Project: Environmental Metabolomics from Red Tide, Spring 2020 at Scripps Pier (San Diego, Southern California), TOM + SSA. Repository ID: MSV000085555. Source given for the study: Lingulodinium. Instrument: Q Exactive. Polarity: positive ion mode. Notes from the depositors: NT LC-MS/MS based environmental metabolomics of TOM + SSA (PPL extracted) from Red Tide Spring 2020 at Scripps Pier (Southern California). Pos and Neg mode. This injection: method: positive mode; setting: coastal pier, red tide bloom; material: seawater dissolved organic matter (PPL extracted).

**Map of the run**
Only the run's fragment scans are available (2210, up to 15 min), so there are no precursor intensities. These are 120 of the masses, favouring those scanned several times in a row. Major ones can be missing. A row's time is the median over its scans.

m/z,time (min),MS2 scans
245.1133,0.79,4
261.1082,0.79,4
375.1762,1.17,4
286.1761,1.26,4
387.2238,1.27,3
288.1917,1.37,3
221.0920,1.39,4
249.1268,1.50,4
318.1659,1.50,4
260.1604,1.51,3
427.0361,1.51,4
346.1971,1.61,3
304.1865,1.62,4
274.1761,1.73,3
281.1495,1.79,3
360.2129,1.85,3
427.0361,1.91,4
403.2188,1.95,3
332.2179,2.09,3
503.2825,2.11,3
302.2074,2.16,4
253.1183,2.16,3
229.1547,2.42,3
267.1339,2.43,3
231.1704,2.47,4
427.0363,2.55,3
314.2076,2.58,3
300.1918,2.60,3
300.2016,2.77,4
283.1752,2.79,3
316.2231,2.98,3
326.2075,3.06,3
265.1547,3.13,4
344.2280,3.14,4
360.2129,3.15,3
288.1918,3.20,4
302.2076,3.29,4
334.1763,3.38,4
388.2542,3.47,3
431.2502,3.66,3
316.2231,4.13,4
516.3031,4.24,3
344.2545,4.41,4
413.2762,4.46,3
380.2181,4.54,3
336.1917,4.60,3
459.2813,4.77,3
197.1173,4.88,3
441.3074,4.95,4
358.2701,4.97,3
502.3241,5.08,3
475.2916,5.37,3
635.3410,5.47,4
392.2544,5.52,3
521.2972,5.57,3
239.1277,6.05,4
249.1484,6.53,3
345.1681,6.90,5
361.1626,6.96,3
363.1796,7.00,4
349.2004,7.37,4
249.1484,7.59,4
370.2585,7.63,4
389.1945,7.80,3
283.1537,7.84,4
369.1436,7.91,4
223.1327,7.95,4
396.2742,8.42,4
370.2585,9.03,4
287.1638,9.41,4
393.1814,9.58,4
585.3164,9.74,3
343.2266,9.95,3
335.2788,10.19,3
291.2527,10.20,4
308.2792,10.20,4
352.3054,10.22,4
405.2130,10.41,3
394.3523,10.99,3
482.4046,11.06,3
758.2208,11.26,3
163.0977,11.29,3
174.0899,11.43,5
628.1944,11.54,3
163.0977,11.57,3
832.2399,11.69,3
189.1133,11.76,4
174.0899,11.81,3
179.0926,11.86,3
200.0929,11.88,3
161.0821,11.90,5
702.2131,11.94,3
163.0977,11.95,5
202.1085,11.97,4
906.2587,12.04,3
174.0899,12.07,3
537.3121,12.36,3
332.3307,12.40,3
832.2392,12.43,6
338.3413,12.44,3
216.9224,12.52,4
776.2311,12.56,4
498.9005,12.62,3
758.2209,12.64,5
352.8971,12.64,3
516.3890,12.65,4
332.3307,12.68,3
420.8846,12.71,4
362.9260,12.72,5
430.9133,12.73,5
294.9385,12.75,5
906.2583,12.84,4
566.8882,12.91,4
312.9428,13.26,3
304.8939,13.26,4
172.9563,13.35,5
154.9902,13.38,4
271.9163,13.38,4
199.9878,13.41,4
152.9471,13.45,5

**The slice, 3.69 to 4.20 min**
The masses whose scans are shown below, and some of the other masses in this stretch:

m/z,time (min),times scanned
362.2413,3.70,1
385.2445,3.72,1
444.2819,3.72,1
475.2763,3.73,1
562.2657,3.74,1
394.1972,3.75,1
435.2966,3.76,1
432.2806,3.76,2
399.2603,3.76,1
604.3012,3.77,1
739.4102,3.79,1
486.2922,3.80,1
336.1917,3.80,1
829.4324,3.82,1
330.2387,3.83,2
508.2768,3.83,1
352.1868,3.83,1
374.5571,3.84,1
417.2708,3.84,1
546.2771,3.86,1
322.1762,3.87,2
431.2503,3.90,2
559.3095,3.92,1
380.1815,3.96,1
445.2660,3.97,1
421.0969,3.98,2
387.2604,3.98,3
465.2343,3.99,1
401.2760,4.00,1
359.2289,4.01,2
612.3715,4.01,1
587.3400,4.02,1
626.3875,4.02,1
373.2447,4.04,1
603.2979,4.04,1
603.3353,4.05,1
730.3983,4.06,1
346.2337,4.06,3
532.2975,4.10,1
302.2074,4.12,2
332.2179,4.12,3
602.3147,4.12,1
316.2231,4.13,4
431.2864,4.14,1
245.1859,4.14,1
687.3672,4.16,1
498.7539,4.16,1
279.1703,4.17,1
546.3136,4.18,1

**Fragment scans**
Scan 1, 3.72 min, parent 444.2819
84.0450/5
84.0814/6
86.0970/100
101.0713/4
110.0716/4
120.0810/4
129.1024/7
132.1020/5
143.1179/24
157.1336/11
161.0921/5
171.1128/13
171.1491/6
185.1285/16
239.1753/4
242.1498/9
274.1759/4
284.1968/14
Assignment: C20H38N5O6+; most likely C20H37N5O6 as [M+H]+. No structure assigned. Confidence 0.91.
Peaks: 284.1968 C14H26N3O3+; 274.1759 C12H24N3O4+; 242.1498 C11H20N3O3+; 185.1285 C9H17N2O2+; 171.1491 C9H19N2O+; 171.1128 C8H15N2O2+; 161.0921 C6H13N2O3+; 157.1336 C8H17N2O+; 143.1179 C7H15N2O+; 132.1020 C6H14NO2+; 129.1024 C6H13N2O+; 120.0810 C8H10N+; 86.0970 C5H12N+; 84.0814 C5H10N+; 84.0450 C4H6NO+

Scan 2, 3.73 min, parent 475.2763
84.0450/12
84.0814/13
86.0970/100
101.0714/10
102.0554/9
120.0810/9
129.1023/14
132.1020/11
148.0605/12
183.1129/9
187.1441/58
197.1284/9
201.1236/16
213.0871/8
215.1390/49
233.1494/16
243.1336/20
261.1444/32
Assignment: C21H39N4O8+; most likely C21H38N4O8 as [M+H]+. No structure assigned. Confidence 0.85.
Peaks: 261.1444 C11H21N2O5+; 243.1336 C11H19N2O4+; 233.1494 C10H21N2O4+; 215.1390 C10H19N2O3+; 213.0871 C9H13N2O4+; 201.1236 C9H17N2O3+; 197.1284 C10H17N2O2+; 187.1441 C9H19N2O2+; 183.1129 C9H15N2O2+; 148.0605 C5H10NO4+; 132.1020 C6H14NO2+; 129.1023 C6H13N2O+; 120.0810 C8H10N+; 102.0554 C4H8NO2+; 101.0714 C4H9N2O+; 86.0970 C5H12N+; 84.0814 C5H10N+; 84.0450 C4H6NO+

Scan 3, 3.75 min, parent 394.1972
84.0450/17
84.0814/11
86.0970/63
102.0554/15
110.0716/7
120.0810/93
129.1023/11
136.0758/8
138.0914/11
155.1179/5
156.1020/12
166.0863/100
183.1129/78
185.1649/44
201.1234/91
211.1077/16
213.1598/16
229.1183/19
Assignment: C19H27N3O6, [M+H]+: Glu-Val-Phe or an isomer (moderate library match). CC(C)C(NC(=O)C(N)CCC(=O)O)C(=O)NC(Cc1ccccc1)C(=O)O.
Peaks: 229.1183 C10H17N2O4+; 211.1077 C10H15N2O3+; 201.1234 C9H17N2O3+; 185.1649 C10H21N2O+; 183.1129 C9H15N2O2+; 166.0863 C9H12NO2+; 156.1020 C8H14NO2+; 155.1179 C8H15N2O+; 138.0914 C8H12NO+; 136.0758 C8H10NO+; 129.1023 C6H13N2O+; 120.0810 C8H10N+; 110.0716 C5H8N3+; 102.0554 C4H8NO2+; 86.0970 C5H12N+; 84.0814 C5H10N+; 84.0450 C4H6NO+

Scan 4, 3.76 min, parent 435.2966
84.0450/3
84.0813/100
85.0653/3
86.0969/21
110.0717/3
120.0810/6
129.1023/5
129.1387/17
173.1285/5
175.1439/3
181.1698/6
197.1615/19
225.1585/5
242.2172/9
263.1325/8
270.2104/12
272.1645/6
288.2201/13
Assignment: Fragments with one fitting formula: 129.1387 C7H17N2+, 129.1023 C6H13N2O+, 120.0810 C8H10N+, 86.0969 C5H12N+, 84.0813 C5H10N+. Often a marker: 86.0969 (leucine or isoleucine immonium), 84.0813 (lysine or pipecolate immonium); isomers are possible. Formula candidates: C23H39N4O4+ 0.15.

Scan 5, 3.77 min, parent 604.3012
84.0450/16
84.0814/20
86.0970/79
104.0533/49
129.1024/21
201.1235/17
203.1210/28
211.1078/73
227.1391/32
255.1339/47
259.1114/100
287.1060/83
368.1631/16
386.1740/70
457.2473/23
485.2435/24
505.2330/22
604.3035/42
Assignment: Fragments with one fitting formula: 129.1024 C6H13N2O+, 86.0970 C5H12N+, 84.0814 C5H10N+, 84.0450 C4H6NO+. Often a marker: 86.0970 (leucine or isoleucine immonium), 84.0814 (lysine or pipecolate immonium), 84.0450 (glutamate or glutamine fragment); isomers are possible.

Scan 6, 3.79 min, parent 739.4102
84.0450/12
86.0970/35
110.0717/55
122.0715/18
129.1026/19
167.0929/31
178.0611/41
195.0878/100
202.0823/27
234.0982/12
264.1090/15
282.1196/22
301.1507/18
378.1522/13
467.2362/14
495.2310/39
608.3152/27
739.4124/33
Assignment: Fragments with one fitting formula: 167.0929 C7H11N4O+, 129.1026 C6H13N2O+, 122.0715 C6H8N3+, 86.0970 C5H12N+, 84.0450 C4H6NO+. Often a marker: 86.0970 (leucine or isoleucine immonium); isomers are possible.

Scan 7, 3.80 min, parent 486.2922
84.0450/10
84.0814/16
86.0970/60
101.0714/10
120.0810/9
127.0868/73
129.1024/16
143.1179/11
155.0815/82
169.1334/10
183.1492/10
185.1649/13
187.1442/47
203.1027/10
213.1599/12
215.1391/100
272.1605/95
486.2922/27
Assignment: Tentative composition C22H40N5O7+. Confidence 0.59.
Peaks: 486.2922 precursor; 272.1605 C12H22N3O4+; 215.1391 C10H19N2O3+; 213.1599 C11H21N2O2+; 203.1027 C8H15N2O4+; 187.1442 C9H19N2O2+; 185.1649 C10H21N2O+; 183.1492 C10H19N2O+; 169.1334 C9H17N2O+; 155.0815 C7H11N2O2+; 143.1179 C7H15N2O+; 129.1024 C6H13N2O+; 127.0868 C6H11N2O+; 120.0810 C8H10N+; 101.0714 C4H9N2O+; 86.0970 C5H12N+; 84.0814 C5H10N+; 84.0450 C4H6NO+

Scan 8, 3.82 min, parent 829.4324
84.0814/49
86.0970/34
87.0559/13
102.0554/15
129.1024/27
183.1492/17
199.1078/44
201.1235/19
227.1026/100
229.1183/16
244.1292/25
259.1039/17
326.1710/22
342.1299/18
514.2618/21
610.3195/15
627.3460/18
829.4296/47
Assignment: Fragments with one fitting formula: 129.1024 C6H13N2O+, 102.0554 C4H8NO2+, 87.0559 C3H7N2O+, 86.0970 C5H12N+, 84.0814 C5H10N+. Often a marker: 86.0970 (leucine or isoleucine immonium), 84.0814 (lysine or pipecolate immonium); isomers are possible.

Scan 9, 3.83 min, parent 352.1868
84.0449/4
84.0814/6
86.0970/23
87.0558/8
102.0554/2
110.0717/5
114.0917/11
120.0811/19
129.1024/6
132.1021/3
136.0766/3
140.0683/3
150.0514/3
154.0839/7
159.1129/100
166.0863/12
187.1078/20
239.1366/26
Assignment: C17H26N3O5+; most likely C17H25N3O5 as [M+H]+. No structure assigned. Confidence 0.99. Likely class: Polypeptides.
Chance of each structure for C17H25N3O5 [M+H]+: Ser-Val-Phe, CC(C)C(NC(=O)C(N)CO)C(=O)NC(Cc1ccccc1)C(=O)O, p=0.24; Val-Ser-Phe, CC(C)C(N)C(=O)NC(CO)C(=O)NC(Cc1ccccc1)C(=O)O, p=0.04; something else, p=0.72
Peaks: 187.1078 C8H15N2O3+; 166.0863 C9H12NO2+; 159.1129 C7H15N2O2+; 129.1024 C6H13N2O+; 120.0811 C8H10N+; 114.0917 C6H12NO+; 110.0717 C5H8N3+; 87.0558 C3H7N2O+; 86.0970 C5H12N+; 84.0814 C5H10N+; 84.0449 C4H6NO+

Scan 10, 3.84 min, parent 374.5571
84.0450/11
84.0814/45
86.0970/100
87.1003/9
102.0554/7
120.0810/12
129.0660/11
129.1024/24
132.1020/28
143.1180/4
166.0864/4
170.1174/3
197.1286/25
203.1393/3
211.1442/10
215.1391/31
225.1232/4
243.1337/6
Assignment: Fragments with one fitting formula: 132.1020 C6H14NO2+, 129.1024 C6H13N2O+, 129.0660 C5H9N2O2+, 120.0810 C8H10N+, 102.0554 C4H8NO2+, 86.0970 C5H12N+, 84.0814 C5H10N+, 84.0450 C4H6NO+. Often a marker: 86.0970 (leucine or isoleucine immonium), 84.0814 (lysine or pipecolate immonium); isomers are possible.

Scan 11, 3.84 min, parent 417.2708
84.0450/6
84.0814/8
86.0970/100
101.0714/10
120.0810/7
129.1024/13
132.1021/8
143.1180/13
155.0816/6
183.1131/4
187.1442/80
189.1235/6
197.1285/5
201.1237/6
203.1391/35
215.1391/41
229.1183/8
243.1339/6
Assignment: C19H37N4O6+; most likely C19H36N4O6 as [M+H]+. No structure assigned. Confidence 0.75.
Peaks: 243.1339 C11H19N2O4+; 229.1183 C10H17N2O4+; 215.1391 C10H19N2O3+; 203.1391 C9H19N2O3+; 201.1237 C9H17N2O3+; 197.1285 C10H17N2O2+; 189.1235 C8H17N2O3+; 187.1442 C9H19N2O2+; 183.1131 C9H15N2O2+; 155.0816 C7H11N2O2+; 143.1180 C7H15N2O+; 132.1021 C6H14NO2+; 129.1024 C6H13N2O+; 120.0810 C8H10N+; 101.0714 C4H9N2O+; 86.0970 C5H12N+; 84.0814 C5H10N+; 84.0450 C4H6NO+

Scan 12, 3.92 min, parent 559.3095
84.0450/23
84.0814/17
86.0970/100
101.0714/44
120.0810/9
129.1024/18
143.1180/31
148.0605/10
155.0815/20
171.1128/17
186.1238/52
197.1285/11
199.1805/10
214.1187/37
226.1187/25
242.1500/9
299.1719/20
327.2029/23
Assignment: Fragments with one fitting formula: 143.1180 C7H15N2O+, 129.1024 C6H13N2O+, 120.0810 C8H10N+, 101.0714 C4H9N2O+, 86.0970 C5H12N+, 84.0814 C5H10N+, 84.0450 C4H6NO+. Often a marker: 86.0970 (leucine or isoleucine immonium), 84.0814 (lysine or pipecolate immonium), 84.0450 (glutamate or glutamine fragment); isomers are possible.

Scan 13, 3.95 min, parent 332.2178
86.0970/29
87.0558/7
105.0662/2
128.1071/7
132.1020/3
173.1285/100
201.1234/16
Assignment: C15H30N3O5+; most likely C15H29N3O5 as [M+H]+. No structure assigned. Confidence 1.00. Likely class: Carboxylic acids and derivatives.
Chance of each structure for C15H29N3O5 [M+H]+: Ser-Ile-Ile, CCC(C)C(NC(=O)C(NC(=O)C(N)CO)C(C)CC)C(=O)O, p=0.16; Ser-Ile-Leu, CCC(C)C(NC(=O)C(N)CO)C(=O)NC(CC(C)C)C(=O)O, p=0.10; Ser-Leu-Leu, CC(C)CC(NC(=O)C(CC(C)C)NC(=O)C(N)CO)C(=O)O, p=0.04; Ser-Leu-Ile, CCC(C)C(NC(=O)C(CC(C)C)NC(=O)C(N)CO)C(=O)O, p=0.04; something else, p=0.66
Peaks: 201.1234 C9H17N2O3+; 173.1285 C8H17N2O2+; 128.1071 C7H14NO+; 87.0558 C3H7N2O+; 86.0970 C5H12N+

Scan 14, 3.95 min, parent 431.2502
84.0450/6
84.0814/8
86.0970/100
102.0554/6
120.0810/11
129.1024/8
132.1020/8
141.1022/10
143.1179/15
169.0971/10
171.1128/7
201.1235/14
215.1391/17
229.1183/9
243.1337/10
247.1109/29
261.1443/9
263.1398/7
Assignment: C19H35N4O7+; most likely C19H34N4O7 as [M+H]+. No structure assigned. A better scan would help confirm this. Confidence 0.78.
Peaks: 261.1443 C11H21N2O5+; 243.1337 C11H19N2O4+; 229.1183 C10H17N2O4+; 215.1391 C10H19N2O3+; 201.1235 C9H17N2O3+; 171.1128 C8H15N2O2+; 169.0971 C8H13N2O2+; 143.1179 C7H15N2O+; 141.1022 C7H13N2O+; 132.1020 C6H14NO2+; 129.1024 C6H13N2O+; 120.0810 C8H10N+; 102.0554 C4H8NO2+; 86.0970 C5H12N+; 84.0814 C5H10N+; 84.0450 C4H6NO+

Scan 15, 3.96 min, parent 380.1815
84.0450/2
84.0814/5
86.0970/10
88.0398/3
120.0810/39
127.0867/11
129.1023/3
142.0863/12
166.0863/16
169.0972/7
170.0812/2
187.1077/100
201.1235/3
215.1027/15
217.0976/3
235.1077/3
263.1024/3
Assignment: [M+H]+ of C18H25N3O6; probably Asp-Val-Phe, CC(C)C(NC(=O)C(N)CC(=O)O)C(=O)NC(Cc1ccccc1)C(=O)O or a near isomer. Confidence 0.72. Likely class: Polypeptides.
Peaks: 215.1027 C9H15N2O4+; 187.1077 C8H15N2O3+; 169.0972 C8H13N2O2+; 166.0863 C9H12NO2+; 142.0863 C7H12NO2+; 127.0867 C6H11N2O+; 120.0810 C8H10N+; 86.0970 C5H12N+; 84.0814 C5H10N+

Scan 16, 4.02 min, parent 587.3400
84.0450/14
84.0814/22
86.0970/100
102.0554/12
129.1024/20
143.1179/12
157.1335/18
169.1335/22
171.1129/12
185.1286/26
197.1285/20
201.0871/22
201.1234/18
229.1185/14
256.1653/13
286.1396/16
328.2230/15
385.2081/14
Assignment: Tentative composition C26H47N6O9+. Confidence 0.54.
Peaks: 385.2081 C17H29N4O6+; 328.2230 C16H30N3O4+; 286.1396 C12H20N3O5+; 256.1653 C12H22N3O3+; 229.1185 C10H17N2O4+; 201.1234 C9H17N2O3+; 201.0871 C8H13N2O4+; 197.1285 C10H17N2O2+; 185.1286 C9H17N2O2+; 171.1129 C8H15N2O2+; 169.1335 C9H17N2O+; 157.1335 C8H17N2O+; 143.1179 C7H15N2O+; 129.1024 C6H13N2O+; 102.0554 C4H8NO2+; 86.0970 C5H12N+; 84.0814 C5H10N+; 84.0450 C4H6NO+

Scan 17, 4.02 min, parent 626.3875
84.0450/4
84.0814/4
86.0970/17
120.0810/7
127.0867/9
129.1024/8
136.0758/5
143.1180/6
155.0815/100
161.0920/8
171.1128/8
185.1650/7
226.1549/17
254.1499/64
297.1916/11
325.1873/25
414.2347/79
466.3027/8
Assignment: Tentative composition C29H52N7O8+. Confidence 0.65.
Peaks: 466.3027 C23H40N5O5+; 414.2347 C18H32N5O6+; 254.1499 C12H20N3O3+; 226.1549 C11H20N3O2+; 185.1650 C10H21N2O+; 171.1128 C8H15N2O2+; 161.0920 C6H13N2O3+; 155.0815 C7H11N2O2+; 143.1180 C7H15N2O+; 136.0758 C8H10NO+; 129.1024 C6H13N2O+; 127.0867 C6H11N2O+; 120.0810 C8H10N+; 86.0970 C5H12N+; 84.0814 C5H10N+; 84.0450 C4H6NO+

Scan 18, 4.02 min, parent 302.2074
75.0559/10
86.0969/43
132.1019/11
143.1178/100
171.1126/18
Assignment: C14H28N3O4+; most likely C14H27N3O4 as [M+H]+. No structure assigned. Confidence 0.99.
Chance of each structure for C14H27N3O4 [M+H]+: Gly-Ile-Ile, CCC(C)C(NC(=O)C(NC(=O)CN)C(C)CC)C(=O)O, p=0.17; Gly-Leu-Ile, CCC(C)C(NC(=O)C(CC(C)C)NC(=O)CN)C(=O)O, p=0.05; Gly-Ile-Leu, CCC(C)C(NC(=O)CN)C(=O)NC(CC(C)C)C(=O)O, p=0.04; something else, p=0.74
Peaks: 171.1126 C8H15N2O2+; 143.1178 C7H15N2O+; 132.1019 C6H14NO2+; 86.0969 C5H12N+; 75.0559 C2H7N2O+

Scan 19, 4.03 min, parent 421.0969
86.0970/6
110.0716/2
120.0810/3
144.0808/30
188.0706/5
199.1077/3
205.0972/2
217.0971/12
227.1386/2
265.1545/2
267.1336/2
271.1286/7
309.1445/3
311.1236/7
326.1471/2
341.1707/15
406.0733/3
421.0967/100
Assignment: Fragments with one fitting formula: 144.0808 C10H10N+, 120.0810 C8H10N+, 110.0716 C5H8N3+, 86.0970 C5H12N+. Often a marker: 86.0970 (leucine or isoleucine immonium); isomers are possible.

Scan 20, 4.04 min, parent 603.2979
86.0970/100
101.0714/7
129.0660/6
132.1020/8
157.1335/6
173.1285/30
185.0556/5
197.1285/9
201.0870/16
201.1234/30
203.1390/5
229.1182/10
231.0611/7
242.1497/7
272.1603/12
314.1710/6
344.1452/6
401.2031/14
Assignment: C25H43N6O11+; most likely C25H42N6O11 as [M+H]+. No structure assigned. Confidence 0.82.
Peaks: 344.1452 C14H22N3O7+; 314.1710 C14H24N3O5+; 272.1603 C12H22N3O4+; 242.1497 C11H20N3O3+; 231.0611 C8H11N2O6+; 229.1182 C10H17N2O4+; 203.1390 C9H19N2O3+; 201.1234 C9H17N2O3+; 201.0870 C8H13N2O4+; 197.1285 C10H17N2O2+; 185.0556 C7H9N2O4+; 173.1285 C8H17N2O2+; 157.1335 C8H17N2O+; 132.1020 C6H14NO2+; 129.0660 C5H9N2O2+; 101.0714 C4H9N2O+; 86.0970 C5H12N+

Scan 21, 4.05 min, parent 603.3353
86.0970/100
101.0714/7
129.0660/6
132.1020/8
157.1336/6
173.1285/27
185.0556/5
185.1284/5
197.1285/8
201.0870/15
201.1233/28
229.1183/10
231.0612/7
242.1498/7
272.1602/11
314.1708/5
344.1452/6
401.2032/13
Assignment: Tentative composition C26H47N6O10+. Confidence 0.59.
Peaks: 401.2032 C17H29N4O7+; 344.1452 C14H22N3O7+; 314.1708 C14H24N3O5+; 272.1602 C12H22N3O4+; 242.1498 C11H20N3O3+; 231.0612 C8H11N2O6+; 229.1183 C10H17N2O4+; 201.1233 C9H17N2O3+; 201.0870 C8H13N2O4+; 197.1285 C10H17N2O2+; 185.1284 C9H17N2O2+; 185.0556 C7H9N2O4+; 173.1285 C8H17N2O2+; 157.1336 C8H17N2O+; 132.1020 C6H14NO2+; 129.0660 C5H9N2O2+; 101.0714 C4H9N2O+; 86.0970 C5H12N+

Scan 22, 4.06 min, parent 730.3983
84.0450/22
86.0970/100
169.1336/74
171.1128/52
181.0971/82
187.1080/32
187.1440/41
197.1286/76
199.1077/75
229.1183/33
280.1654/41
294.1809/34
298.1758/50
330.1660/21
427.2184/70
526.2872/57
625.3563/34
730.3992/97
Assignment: C32H56N7O12+; most likely C32H55N7O12 as [M+H]+. No structure assigned. Confidence 0.82.
Peaks: 730.3992 precursor; 625.3563 C29H49N6O9+; 330.1660 C14H24N3O6+; 298.1758 C14H24N3O4+; 294.1809 C15H24N3O3+; 280.1654 C14H22N3O3+; 229.1183 C10H17N2O4+; 199.1077 C9H15N2O3+; 197.1286 C10H17N2O2+; 187.1440 C9H19N2O2+; 187.1080 C8H15N2O3+; 181.0971 C9H13N2O2+; 171.1128 C8H15N2O2+; 169.1336 C9H17N2O+; 86.0970 C5H12N+; 84.0450 C4H6NO+

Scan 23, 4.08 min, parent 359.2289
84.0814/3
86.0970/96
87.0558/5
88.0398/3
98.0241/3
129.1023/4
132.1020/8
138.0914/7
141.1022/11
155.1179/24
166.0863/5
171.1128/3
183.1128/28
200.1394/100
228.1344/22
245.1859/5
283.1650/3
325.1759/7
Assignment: Tentatively Asn-Leu-Ile, CCC(C)C(NC(=O)C(CC(C)C)NC(=O)C(N)CC(N)=O)C(=O)O or a related isomer (C16H30N4O5, [M+H]+). Confidence 0.52. Likely class: Polypeptides.
Peaks: 245.1859 C12H25N2O3+; 228.1344 C10H18N3O3+; 200.1394 C9H18N3O2+; 183.1128 C9H15N2O2+; 166.0863 C9H12NO2+; 155.1179 C8H15N2O+; 141.1022 C7H13N2O+; 138.0914 C8H12NO+; 132.1020 C6H14NO2+; 87.0558 C3H7N2O+; 86.0970 C5H12N+

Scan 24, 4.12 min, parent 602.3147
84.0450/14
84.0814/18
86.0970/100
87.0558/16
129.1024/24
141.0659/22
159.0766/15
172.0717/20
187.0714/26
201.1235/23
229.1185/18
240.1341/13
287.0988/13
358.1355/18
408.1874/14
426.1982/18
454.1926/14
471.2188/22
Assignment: C25H44N7O10+; most likely C25H43N7O10 as [M+H]+. No structure assigned. Confidence 0.82.
Peaks: 471.2188 C19H31N6O8+; 454.1926 C19H28N5O8+; 426.1982 C18H28N5O7+; 358.1355 C13H20N5O7+; 240.1341 C11H18N3O3+; 229.1185 C10H17N2O4+; 201.1235 C9H17N2O3+; 187.0714 C7H11N2O4+; 172.0717 C6H10N3O3+; 159.0766 C6H11N2O3+; 141.0659 C6H9N2O2+; 129.1024 C6H13N2O+; 87.0558 C3H7N2O+; 86.0970 C5H12N+; 84.0814 C5H10N+; 84.0450 C4H6NO+

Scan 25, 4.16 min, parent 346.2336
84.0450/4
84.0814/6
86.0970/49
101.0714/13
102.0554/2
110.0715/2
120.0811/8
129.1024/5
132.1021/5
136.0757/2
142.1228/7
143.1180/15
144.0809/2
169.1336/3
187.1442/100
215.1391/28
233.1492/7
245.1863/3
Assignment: C16H32N3O5+; most likely C16H31N3O5 as [M+H]+. No structure assigned. Confidence 0.96.
Chance of each structure for C16H31N3O5 [M+H]+: Thr-Ile-Leu, CCC(C)C(NC(=O)C(N)C(C)O)C(=O)NC(CC(C)C)C(=O)O, p=0.10; Thr-Ile-Ile, CCC(C)C(NC(=O)C(NC(=O)C(N)C(C)O)C(C)CC)C(=O)O, p=0.08; Thr-Leu-Ile, CCC(C)C(NC(=O)C(CC(C)C)NC(=O)C(N)C(C)O)C(=O)O, p=0.05; Thr-Leu-Leu, CC(C)CC(NC(=O)C(CC(C)C)NC(=O)C(N)C(C)O)C(=O)O, p=0.04; something else, p=0.73
Peaks: 233.1492 C10H21N2O4+; 215.1391 C10H19N2O3+; 187.1442 C9H19N2O2+; 143.1180 C7H15N2O+; 142.1228 C8H16NO+; 132.1021 C6H14NO2+; 129.1024 C6H13N2O+; 120.0811 C8H10N+; 101.0714 C4H9N2O+; 86.0970 C5H12N+; 84.0814 C5H10N+; 84.0450 C4H6NO+

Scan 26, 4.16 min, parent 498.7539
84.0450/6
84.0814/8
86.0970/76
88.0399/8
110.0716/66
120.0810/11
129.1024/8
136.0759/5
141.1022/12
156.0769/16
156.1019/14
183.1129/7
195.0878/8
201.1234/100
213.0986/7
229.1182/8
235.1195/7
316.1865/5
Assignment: Fragments with one fitting formula: 156.0769 C6H10N3O2+, 136.0759 C8H10NO+, 129.1024 C6H13N2O+, 120.0810 C8H10N+, 88.0399 C3H6NO2+, 86.0970 C5H12N+, 84.0814 C5H10N+, 84.0450 C4H6NO+. Often a marker: 86.0970 (leucine or isoleucine immonium); isomers are possible.

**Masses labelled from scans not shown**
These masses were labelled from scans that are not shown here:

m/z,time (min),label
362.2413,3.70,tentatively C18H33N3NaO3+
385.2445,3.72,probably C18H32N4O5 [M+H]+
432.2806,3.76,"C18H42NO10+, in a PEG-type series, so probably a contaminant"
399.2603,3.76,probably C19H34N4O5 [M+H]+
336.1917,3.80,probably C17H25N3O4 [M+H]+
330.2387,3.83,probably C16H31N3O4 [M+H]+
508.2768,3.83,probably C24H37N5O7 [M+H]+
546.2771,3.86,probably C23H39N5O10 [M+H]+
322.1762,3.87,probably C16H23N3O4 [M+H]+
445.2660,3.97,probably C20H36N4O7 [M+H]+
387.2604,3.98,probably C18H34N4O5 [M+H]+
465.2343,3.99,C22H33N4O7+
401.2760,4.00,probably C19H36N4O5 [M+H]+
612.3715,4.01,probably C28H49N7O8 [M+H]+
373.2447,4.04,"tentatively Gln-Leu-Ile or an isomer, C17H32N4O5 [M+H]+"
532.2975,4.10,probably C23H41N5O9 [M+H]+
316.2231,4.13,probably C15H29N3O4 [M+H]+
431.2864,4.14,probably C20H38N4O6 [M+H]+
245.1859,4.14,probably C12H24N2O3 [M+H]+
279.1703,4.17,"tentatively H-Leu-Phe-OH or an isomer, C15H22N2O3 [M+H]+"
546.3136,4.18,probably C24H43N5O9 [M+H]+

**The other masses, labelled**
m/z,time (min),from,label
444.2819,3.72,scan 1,probably C20H37N5O6 [M+H]+
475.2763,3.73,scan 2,probably C21H38N4O8 [M+H]+
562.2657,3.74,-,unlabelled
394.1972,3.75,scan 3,"tentatively Glu-Val-Phe or an isomer, C19H27N3O6 [M+H]+"
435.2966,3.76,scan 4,unlabelled
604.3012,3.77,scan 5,unlabelled
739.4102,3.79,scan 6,unlabelled
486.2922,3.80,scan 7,tentatively C22H40N5O7+
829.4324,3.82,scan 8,unlabelled
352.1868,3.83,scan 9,probably C17H25N3O5 [M+H]+
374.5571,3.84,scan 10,unlabelled
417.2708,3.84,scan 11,probably C19H36N4O6 [M+H]+
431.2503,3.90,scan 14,probably C19H34N4O7 [M+H]+
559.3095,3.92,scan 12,unlabelled
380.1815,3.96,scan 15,"likely Asp-Val-Phe or an isomer, C18H25N3O6 [M+H]+"
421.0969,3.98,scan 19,unlabelled
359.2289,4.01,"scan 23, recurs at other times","tentatively Asn-Leu-Ile or an isomer, C16H30N4O5 [M+H]+ (perhaps background, or a peak's tail)"
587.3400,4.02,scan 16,tentatively C26H47N6O9+
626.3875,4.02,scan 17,tentatively C29H52N7O8+
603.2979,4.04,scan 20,probably C25H42N6O11 [M+H]+
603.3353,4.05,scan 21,tentatively C26H47N6O10+
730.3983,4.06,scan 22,probably C32H55N7O12 [M+H]+
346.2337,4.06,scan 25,probably C16H31N3O5 [M+H]+
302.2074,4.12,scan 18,probably C14H27N3O4 [M+H]+
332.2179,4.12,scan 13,probably C15H29N3O5 [M+H]+
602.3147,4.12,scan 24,probably C25H43N7O10 [M+H]+
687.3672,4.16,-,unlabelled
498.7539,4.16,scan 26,unlabelled